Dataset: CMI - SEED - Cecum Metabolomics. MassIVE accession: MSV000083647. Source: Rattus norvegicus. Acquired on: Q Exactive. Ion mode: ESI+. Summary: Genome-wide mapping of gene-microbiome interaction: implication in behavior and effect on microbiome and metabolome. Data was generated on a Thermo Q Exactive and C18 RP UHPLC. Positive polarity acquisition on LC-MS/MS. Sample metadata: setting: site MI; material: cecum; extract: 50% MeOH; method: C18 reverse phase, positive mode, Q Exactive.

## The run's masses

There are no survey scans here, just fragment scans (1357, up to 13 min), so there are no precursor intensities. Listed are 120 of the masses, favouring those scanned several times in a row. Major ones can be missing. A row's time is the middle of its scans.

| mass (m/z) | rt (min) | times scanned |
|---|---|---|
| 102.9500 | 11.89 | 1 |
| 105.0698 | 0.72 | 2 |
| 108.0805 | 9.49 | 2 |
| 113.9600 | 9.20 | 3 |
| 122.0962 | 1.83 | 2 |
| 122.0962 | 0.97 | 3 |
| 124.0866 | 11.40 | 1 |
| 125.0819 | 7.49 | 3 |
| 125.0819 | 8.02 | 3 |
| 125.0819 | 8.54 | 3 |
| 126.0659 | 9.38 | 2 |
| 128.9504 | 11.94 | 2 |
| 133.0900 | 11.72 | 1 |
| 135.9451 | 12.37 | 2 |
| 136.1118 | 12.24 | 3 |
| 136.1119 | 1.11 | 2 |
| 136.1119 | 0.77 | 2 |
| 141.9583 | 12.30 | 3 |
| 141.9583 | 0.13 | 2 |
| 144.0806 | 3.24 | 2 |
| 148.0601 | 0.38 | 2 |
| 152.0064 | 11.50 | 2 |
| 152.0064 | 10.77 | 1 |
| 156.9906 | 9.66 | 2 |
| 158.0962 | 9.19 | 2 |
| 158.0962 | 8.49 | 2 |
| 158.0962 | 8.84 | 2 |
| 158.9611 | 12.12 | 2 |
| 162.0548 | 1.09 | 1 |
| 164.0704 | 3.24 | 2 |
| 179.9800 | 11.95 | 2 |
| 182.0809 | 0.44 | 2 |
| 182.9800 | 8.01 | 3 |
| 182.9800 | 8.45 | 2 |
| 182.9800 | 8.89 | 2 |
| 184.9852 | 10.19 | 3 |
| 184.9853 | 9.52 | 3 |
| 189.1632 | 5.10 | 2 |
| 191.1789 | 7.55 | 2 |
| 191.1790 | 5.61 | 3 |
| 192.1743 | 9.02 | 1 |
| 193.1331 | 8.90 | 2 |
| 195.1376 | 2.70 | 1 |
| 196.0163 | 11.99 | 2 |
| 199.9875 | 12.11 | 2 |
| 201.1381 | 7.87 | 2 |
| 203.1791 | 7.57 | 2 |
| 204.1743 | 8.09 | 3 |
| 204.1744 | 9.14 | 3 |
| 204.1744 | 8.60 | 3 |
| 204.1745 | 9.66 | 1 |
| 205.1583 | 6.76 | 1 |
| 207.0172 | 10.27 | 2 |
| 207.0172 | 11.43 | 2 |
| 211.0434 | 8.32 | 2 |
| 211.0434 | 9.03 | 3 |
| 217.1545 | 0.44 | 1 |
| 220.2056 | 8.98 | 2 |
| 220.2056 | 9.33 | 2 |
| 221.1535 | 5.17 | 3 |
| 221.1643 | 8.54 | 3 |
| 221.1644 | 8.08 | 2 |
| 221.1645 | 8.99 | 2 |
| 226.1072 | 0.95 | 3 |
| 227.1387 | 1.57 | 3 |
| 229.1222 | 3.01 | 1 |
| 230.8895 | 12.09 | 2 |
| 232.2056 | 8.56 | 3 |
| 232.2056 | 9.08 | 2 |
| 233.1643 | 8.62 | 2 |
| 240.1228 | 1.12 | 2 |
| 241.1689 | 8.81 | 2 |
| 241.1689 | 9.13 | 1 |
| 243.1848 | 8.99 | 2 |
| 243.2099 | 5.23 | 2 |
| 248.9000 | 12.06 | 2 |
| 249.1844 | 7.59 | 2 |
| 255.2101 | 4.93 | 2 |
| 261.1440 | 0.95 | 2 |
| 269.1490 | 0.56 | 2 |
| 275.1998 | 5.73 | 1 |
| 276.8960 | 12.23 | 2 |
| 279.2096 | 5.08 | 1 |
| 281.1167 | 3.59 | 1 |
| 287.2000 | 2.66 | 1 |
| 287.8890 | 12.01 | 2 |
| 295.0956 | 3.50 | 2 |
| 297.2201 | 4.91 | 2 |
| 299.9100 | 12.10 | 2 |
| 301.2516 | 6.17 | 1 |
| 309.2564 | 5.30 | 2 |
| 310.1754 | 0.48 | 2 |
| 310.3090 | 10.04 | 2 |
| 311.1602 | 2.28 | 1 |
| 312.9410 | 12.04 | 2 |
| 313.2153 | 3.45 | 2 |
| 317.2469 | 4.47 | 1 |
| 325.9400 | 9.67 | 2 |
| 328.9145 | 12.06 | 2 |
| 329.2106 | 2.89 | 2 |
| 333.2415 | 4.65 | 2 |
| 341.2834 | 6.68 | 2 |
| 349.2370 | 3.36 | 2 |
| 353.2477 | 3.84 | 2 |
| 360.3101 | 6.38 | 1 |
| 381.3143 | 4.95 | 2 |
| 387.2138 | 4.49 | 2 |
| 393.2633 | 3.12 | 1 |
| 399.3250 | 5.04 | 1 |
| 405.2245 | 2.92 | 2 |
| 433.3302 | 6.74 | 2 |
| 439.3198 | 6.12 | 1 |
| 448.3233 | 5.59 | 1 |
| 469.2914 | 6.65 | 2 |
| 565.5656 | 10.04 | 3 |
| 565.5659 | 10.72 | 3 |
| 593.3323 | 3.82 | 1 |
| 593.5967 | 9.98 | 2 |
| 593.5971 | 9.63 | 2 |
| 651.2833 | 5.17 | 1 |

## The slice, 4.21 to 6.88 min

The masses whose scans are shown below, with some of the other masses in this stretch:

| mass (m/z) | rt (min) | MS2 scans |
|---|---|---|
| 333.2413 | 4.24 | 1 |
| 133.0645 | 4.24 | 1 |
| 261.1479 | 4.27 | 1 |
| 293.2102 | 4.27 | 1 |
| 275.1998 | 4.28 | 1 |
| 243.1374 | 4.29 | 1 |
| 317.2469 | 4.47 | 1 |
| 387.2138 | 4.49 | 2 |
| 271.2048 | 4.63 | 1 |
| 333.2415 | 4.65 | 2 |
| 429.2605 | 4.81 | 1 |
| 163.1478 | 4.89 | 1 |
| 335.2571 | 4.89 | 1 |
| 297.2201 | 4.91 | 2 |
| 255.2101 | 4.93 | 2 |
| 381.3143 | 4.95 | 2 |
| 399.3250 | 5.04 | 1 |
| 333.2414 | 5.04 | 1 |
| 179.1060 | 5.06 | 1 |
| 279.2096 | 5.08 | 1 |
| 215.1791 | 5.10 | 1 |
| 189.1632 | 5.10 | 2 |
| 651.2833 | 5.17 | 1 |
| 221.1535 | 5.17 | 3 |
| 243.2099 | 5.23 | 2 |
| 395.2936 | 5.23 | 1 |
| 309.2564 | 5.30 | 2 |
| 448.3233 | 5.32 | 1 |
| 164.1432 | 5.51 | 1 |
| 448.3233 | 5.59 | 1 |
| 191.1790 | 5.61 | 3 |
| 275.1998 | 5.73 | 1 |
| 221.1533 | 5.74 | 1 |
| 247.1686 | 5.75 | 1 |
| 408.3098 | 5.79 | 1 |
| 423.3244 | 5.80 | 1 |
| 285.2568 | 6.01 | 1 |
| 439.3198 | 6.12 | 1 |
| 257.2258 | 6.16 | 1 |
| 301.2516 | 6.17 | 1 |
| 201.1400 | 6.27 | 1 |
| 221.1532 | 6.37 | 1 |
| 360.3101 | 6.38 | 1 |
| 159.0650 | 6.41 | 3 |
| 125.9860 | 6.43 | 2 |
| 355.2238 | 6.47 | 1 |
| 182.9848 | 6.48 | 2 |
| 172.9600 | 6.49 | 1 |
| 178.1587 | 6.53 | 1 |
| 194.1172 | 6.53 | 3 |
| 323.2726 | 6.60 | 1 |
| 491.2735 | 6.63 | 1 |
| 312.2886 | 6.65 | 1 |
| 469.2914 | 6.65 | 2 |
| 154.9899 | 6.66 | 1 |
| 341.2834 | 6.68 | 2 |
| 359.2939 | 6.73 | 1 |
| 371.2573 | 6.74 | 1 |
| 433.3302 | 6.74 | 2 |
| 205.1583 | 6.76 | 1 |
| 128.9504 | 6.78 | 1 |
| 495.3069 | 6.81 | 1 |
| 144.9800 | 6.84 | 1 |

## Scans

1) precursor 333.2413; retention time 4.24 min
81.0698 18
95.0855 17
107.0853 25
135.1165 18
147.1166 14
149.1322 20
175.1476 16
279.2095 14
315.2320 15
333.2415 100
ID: C21H33O3+; most likely C21H32O3 as [M+H]+. No structure assigned.
Peak assignments:
- m/z 333.2415 C21H33O3+ precursor
- m/z 315.2320 C21H31O2+ (H2O lost)
- m/z 279.2095 C21H27+ (3 H2O lost)
- m/z 175.1476 C13H19+ (C8H14O3 lost)
- m/z 149.1322 C11H17+ (C10H16O3 lost)
- m/z 147.1166 C11H15+ (C10H18O3 lost)
- m/z 135.1165 C10H15+ (C11H18O3 lost)
- m/z 107.0853 C8H11+
- m/z 95.0855 C7H11+
- m/z 81.0698 C6H9+
Structure candidates for C21H32O3 [M+H]+, most likely first:
- 0.09 CC12CCC(O)CC1CCC1C2CCC2(C)C(=CC=O)CCC12O
- 0.07 CC12CCC3C(CCC4CC(O)CCC43C)C1CC=C2C(=O)CO (in silico)
- 0.06 CC(=O)C1=CC(O)C2C3CCC4CC(O)CCC4(C)C3CCC12C
- 0.06 Alfaxalone, CC(=O)C1CCC2C3CCC4CC(O)CCC4(C)C3C(=O)CC12C
- 0.03 CC(=O)C12OC1CC1C3CCC4CC(O)CCC4(C)C3CCC12C
- 0.69 other

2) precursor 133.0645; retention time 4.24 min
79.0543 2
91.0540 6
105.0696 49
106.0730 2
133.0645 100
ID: Ion formula C9H9O+; adduct and structure open.
Peak assignments:
- m/z 133.0645 C9H9O+ precursor
- m/z 105.0696 C8H9+ (CO lost)
- m/z 91.0540 C7H7+ (C2H2O lost)
- m/z 79.0543 C6H7+ (C3H2O lost)

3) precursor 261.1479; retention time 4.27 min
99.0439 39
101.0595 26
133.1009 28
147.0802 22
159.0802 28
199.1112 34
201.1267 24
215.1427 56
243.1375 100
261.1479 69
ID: C16H21O3+; most likely C16H20O3 as [M+H]+. No structure assigned.
Peak assignments:
- m/z 261.1479 C16H21O3+ precursor
- m/z 243.1375 C16H19O2+ (H2O lost)
- m/z 215.1427 C15H19O+ (CH2O2 lost)
- m/z 201.1267 C14H17O+ (C2H4O2 lost)
- m/z 199.1112 C14H15O+ (C2H6O2 lost)
- m/z 159.0802 C11H11O+ (C5H10O2 lost)
- m/z 147.0802 C10H11O+ (C6H10O2 lost)
- m/z 133.1009 C10H13+ (C6H8O3 lost)
- m/z 101.0595 C5H9O2+ (C11H12O lost)
- m/z 99.0439 C5H7O2+ (C11H14O lost)
Structure candidates, most likely first:
- 0.07 CC(O)C=CC1C=CC(=O)C1=CCCCCCC(=O)O as [M+H-H2O]+
- 0.05 CC=CCC1C=CC(=O)C1=CCC1CCCC(=O)O1 as [M+H]+
- 0.88 other

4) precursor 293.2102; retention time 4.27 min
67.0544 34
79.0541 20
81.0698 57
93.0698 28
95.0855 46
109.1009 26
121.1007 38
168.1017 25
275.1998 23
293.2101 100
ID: Ion formula C18H29O3+; adduct and structure open. Likely class: Fatty Acyls.
Peak assignments:
- m/z 293.2101 C18H29O3+ precursor
- m/z 275.1998 C18H27O2+ (H2O lost)
- m/z 121.1007 C9H13+ (C9H16O3 lost)
- m/z 109.1009 C8H13+ (C10H16O3 lost)
- m/z 95.0855 C7H11+ (C11H18O3 lost)
- m/z 93.0698 C7H9+
- m/z 81.0698 C6H9+
- m/z 79.0541 C6H7+
- m/z 67.0544 C5H7+

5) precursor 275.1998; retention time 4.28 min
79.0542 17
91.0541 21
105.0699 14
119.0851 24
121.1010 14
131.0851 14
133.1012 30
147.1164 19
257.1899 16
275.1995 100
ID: Ion formula C18H27O2+; adduct and structure open. Likely class: Fatty Acyls.
Peak assignments:
- m/z 275.1995 C18H27O2+ precursor
- m/z 257.1899 C18H25O+ (H2O lost)
- m/z 147.1164 C11H15+ (C7H12O2 lost)
- m/z 133.1012 C10H13+ (C8H14O2 lost)
- m/z 131.0851 C10H11+ (C8H16O2 lost)
- m/z 121.1010 C9H13+ (C9H14O2 lost)
- m/z 119.0851 C9H11+ (C9H16O2 lost)
- m/z 105.0699 C8H9+ (C10H18O2 lost)
- m/z 91.0541 C7H7+ (C11H20O2 lost)
- m/z 79.0542 C6H7+ (C12H20O2 lost)

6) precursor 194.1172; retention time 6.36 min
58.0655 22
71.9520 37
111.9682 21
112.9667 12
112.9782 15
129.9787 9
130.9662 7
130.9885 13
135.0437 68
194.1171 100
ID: C11H16NO2+; most likely C11H16NO2 as [M]+. No structure assigned.

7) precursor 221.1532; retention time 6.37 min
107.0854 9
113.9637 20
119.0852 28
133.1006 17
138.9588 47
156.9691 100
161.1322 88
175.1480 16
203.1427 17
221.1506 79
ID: Losses from the precursor: H2O to 203.1427, CH2O2 to 175.1480, C2H4O2 to 161.1322. Low-mass fragments fit 161.1322 C12H17+, 133.1006 C10H13+, 119.0852 C9H11+, 107.0854 C8H11+. No formula scored well. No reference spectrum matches.

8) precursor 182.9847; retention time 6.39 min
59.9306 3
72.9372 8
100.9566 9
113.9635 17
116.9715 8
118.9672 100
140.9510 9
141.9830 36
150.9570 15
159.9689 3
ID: Likely inorganic or metal-containing ion.

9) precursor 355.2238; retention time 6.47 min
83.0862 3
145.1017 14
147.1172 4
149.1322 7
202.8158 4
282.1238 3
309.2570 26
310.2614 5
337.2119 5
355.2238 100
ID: Tentative composition C21H32NaO3+. This scan alone may not settle the call.

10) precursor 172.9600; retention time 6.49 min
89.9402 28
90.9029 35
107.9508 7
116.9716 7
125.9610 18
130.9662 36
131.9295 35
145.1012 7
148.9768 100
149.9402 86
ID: Likely inorganic or metal-containing ion.

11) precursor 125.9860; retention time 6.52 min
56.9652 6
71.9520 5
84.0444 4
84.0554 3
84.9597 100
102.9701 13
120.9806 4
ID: Probably not a sample metabolite as such: calcium adduct ion, CaC3H4NO2+.

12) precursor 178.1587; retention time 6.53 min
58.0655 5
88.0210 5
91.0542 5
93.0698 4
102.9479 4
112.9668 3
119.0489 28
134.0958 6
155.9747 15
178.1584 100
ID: Tentative composition C12H20N+.

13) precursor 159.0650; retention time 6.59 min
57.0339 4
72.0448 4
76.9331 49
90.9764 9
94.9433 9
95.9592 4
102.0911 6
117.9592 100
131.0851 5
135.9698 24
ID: Likely inorganic or metal-containing ion.

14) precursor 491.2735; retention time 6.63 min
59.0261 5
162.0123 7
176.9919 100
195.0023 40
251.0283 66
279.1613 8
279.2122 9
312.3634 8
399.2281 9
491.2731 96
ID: A weak lead: LPG O-16:1, C22H45O8P, [M+Na]+.
Peak assignments:
- m/z 491.2731 C22H45NaO8P+ precursor
- m/z 399.2281 C21H36O5P+
- m/z 251.0283 C6H13NaO7P+
- m/z 195.0023 C3H9NaO6P+
- m/z 176.9919 C3H7NaO5P+

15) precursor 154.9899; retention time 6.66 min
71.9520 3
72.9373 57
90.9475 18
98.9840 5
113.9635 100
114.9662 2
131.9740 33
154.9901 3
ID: Likely inorganic or metal-containing ion.

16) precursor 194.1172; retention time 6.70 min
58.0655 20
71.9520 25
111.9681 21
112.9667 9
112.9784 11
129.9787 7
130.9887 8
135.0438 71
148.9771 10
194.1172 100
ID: C11H16NO2+; most likely C11H16NO2 as [M]+. No structure assigned.
Peak assignments:
- m/z 194.1172 C11H16NO2+ precursor
- m/z 135.0438 C8H7O2+ (C3H9N lost)
- m/z 58.0655 C3H8N+ (C8H8O2 lost)
Structure candidates for C11H16NO2 [M]+, most likely first:
- 0.53 (4-carboxyphenyl)methyl-trimethylazanium, C[N+](C)(C)Cc1ccc(C(=O)O)cc1
- 0.47 other

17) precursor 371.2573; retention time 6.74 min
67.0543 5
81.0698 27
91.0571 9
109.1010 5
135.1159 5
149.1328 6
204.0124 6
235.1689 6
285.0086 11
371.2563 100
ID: Tentative composition C24H35O3+.
Peak assignments:
- m/z 371.2563 C24H35O3+ precursor
- m/z 235.1689 C15H23O2+ (C9H12O lost)
- m/z 149.1328 C11H17+
- m/z 135.1159 C10H15+
- m/z 109.1010 C8H13+
- m/z 81.0698 C6H9+
- m/z 67.0543 C5H7+

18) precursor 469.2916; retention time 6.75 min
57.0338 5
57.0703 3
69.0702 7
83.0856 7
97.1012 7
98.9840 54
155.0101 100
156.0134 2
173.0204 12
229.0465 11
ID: Elutes with scan 14, and the two masses fit one molecule, C22H45O8P, as [M+Na]+ there and [M+H]+ here. [M+H]+ of LPG O-16:1, C22H45O8P.
Peak assignments:
- m/z 229.0465 C6H14O7P+
- m/z 173.0204 C3H10O6P+
- m/z 155.0101 C3H8O5P+
- m/z 98.9840 H4O4P+
- m/z 97.1012 C7H13+
- m/z 83.0856 C6H11+
- m/z 69.0702 C5H9+
- m/z 57.0338 C3H5O+

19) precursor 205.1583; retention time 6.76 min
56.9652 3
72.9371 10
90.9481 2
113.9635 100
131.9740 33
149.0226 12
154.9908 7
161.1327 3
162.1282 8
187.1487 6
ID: Ion formula C14H21O+; adduct and structure open. Some main peaks are unassigned, so the spectrum may be mixed.

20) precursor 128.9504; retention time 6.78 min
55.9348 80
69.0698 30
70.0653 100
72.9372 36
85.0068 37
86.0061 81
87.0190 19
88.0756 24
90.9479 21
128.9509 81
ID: Probably not a sample metabolite as such: iron adduct ion, FeC2H3NO2+. This scan alone may not settle the call.

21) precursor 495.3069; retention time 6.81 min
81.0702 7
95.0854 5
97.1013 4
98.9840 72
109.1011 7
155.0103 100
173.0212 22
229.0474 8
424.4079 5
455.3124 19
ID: C24H48O8P+; most likely C24H47O8P as [M+H]+. No structure assigned. Likely class: Glycerophospholipids.
Peak assignments:
- m/z 229.0474 C6H14O7P+
- m/z 173.0212 C3H10O6P+
- m/z 155.0103 C3H8O5P+
- m/z 109.1011 C8H13+
- m/z 98.9840 H4O4P+
- m/z 95.0854 C7H11+
- m/z 81.0702 C6H9+

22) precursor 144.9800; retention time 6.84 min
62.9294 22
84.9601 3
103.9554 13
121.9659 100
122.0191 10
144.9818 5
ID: Likely inorganic or metal-containing ion.

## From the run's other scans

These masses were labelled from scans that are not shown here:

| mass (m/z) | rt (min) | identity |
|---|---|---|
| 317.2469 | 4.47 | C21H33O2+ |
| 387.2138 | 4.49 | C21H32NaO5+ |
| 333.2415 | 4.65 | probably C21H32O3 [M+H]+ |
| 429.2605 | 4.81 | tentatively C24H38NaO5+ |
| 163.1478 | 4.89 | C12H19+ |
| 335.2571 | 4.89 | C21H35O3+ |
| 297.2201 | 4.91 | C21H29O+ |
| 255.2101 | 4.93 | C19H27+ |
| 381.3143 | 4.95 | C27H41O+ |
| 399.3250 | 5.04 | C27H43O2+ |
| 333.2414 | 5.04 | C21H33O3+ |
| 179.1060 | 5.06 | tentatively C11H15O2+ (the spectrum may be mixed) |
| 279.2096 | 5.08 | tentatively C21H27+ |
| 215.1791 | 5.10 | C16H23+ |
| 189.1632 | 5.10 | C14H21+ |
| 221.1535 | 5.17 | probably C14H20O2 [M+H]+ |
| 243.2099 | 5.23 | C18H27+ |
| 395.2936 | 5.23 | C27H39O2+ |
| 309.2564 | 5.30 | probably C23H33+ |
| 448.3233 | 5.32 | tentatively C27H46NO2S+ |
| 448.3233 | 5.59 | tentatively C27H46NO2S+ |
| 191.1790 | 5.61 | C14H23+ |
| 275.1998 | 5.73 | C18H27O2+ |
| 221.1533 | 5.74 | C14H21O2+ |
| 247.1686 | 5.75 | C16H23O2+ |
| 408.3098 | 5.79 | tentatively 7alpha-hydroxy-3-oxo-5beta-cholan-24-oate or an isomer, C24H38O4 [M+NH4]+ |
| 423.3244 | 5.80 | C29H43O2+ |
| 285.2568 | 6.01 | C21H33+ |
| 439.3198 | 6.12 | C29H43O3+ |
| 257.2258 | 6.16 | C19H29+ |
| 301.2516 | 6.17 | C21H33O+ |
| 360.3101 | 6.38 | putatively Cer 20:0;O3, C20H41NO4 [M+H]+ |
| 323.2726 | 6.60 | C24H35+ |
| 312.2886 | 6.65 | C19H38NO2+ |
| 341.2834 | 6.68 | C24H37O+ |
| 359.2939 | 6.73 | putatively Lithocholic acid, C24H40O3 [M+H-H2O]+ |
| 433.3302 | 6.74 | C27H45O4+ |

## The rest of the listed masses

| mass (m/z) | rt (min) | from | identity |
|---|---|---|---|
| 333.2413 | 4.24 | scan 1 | probably C21H32O3 [M+H]+ |
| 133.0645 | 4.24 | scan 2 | C9H9O+ |
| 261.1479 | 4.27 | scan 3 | probably C16H20O3 [M+H]+ |
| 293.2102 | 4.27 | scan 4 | C18H29O3+ |
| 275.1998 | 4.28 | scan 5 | C18H27O2+ |
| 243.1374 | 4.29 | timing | probably [M+H-H2O]+ of the molecule that gives 261.1479 (C16H20O3) |
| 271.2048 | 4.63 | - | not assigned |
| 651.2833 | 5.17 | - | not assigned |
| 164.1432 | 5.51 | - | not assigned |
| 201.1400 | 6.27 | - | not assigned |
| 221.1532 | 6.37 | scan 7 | not assigned |
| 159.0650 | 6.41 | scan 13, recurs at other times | probably an inorganic or metal-containing ion (perhaps background, or a peak's tail) |
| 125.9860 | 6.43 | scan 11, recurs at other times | probably a calcium adduct ion (perhaps background, or a peak's tail) |
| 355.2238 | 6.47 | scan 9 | tentatively C21H32NaO3+ |
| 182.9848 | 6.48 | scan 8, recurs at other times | probably an inorganic or metal-containing ion (perhaps background, or a peak's tail) |
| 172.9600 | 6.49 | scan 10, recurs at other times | probably an inorganic or metal-containing ion (perhaps background, or a peak's tail) |
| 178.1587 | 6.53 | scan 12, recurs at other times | tentatively C12H20N+ (perhaps background, or a peak's tail) |
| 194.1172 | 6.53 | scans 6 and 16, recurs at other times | probably C11H16NO2 [M]+ (perhaps background, or a peak's tail) |
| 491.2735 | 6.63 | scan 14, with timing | probably [M+Na]+ of the molecule that gives 469.2914 (LPG O-16:1) |
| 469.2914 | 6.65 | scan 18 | LPG O-16:1, C22H45O8P [M+H]+ |
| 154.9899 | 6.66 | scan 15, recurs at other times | probably an inorganic or metal-containing ion (perhaps background, or a peak's tail) |
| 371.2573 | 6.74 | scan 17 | tentatively C24H35O3+ |
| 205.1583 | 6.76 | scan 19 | probably C14H21O+ (the spectrum may be mixed) |
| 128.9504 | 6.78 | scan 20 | probably an iron adduct ion |
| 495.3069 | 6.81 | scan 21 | probably C24H47O8P [M+H]+ |
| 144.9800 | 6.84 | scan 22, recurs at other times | probably an inorganic or metal-containing ion (perhaps background, or a peak's tail) |

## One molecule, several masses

- At 4.27 min, 2 masses probably come from one molecule, C16H20O3: 261.1479 [M+H]+ and 243.1374 [M+H-H2O]+.
- At 6.65 min, 2 masses probably come from one molecule, LPG O-16:1 (C22H45O8P): 469.2914 [M+H]+ and 491.2735 [M+Na]+.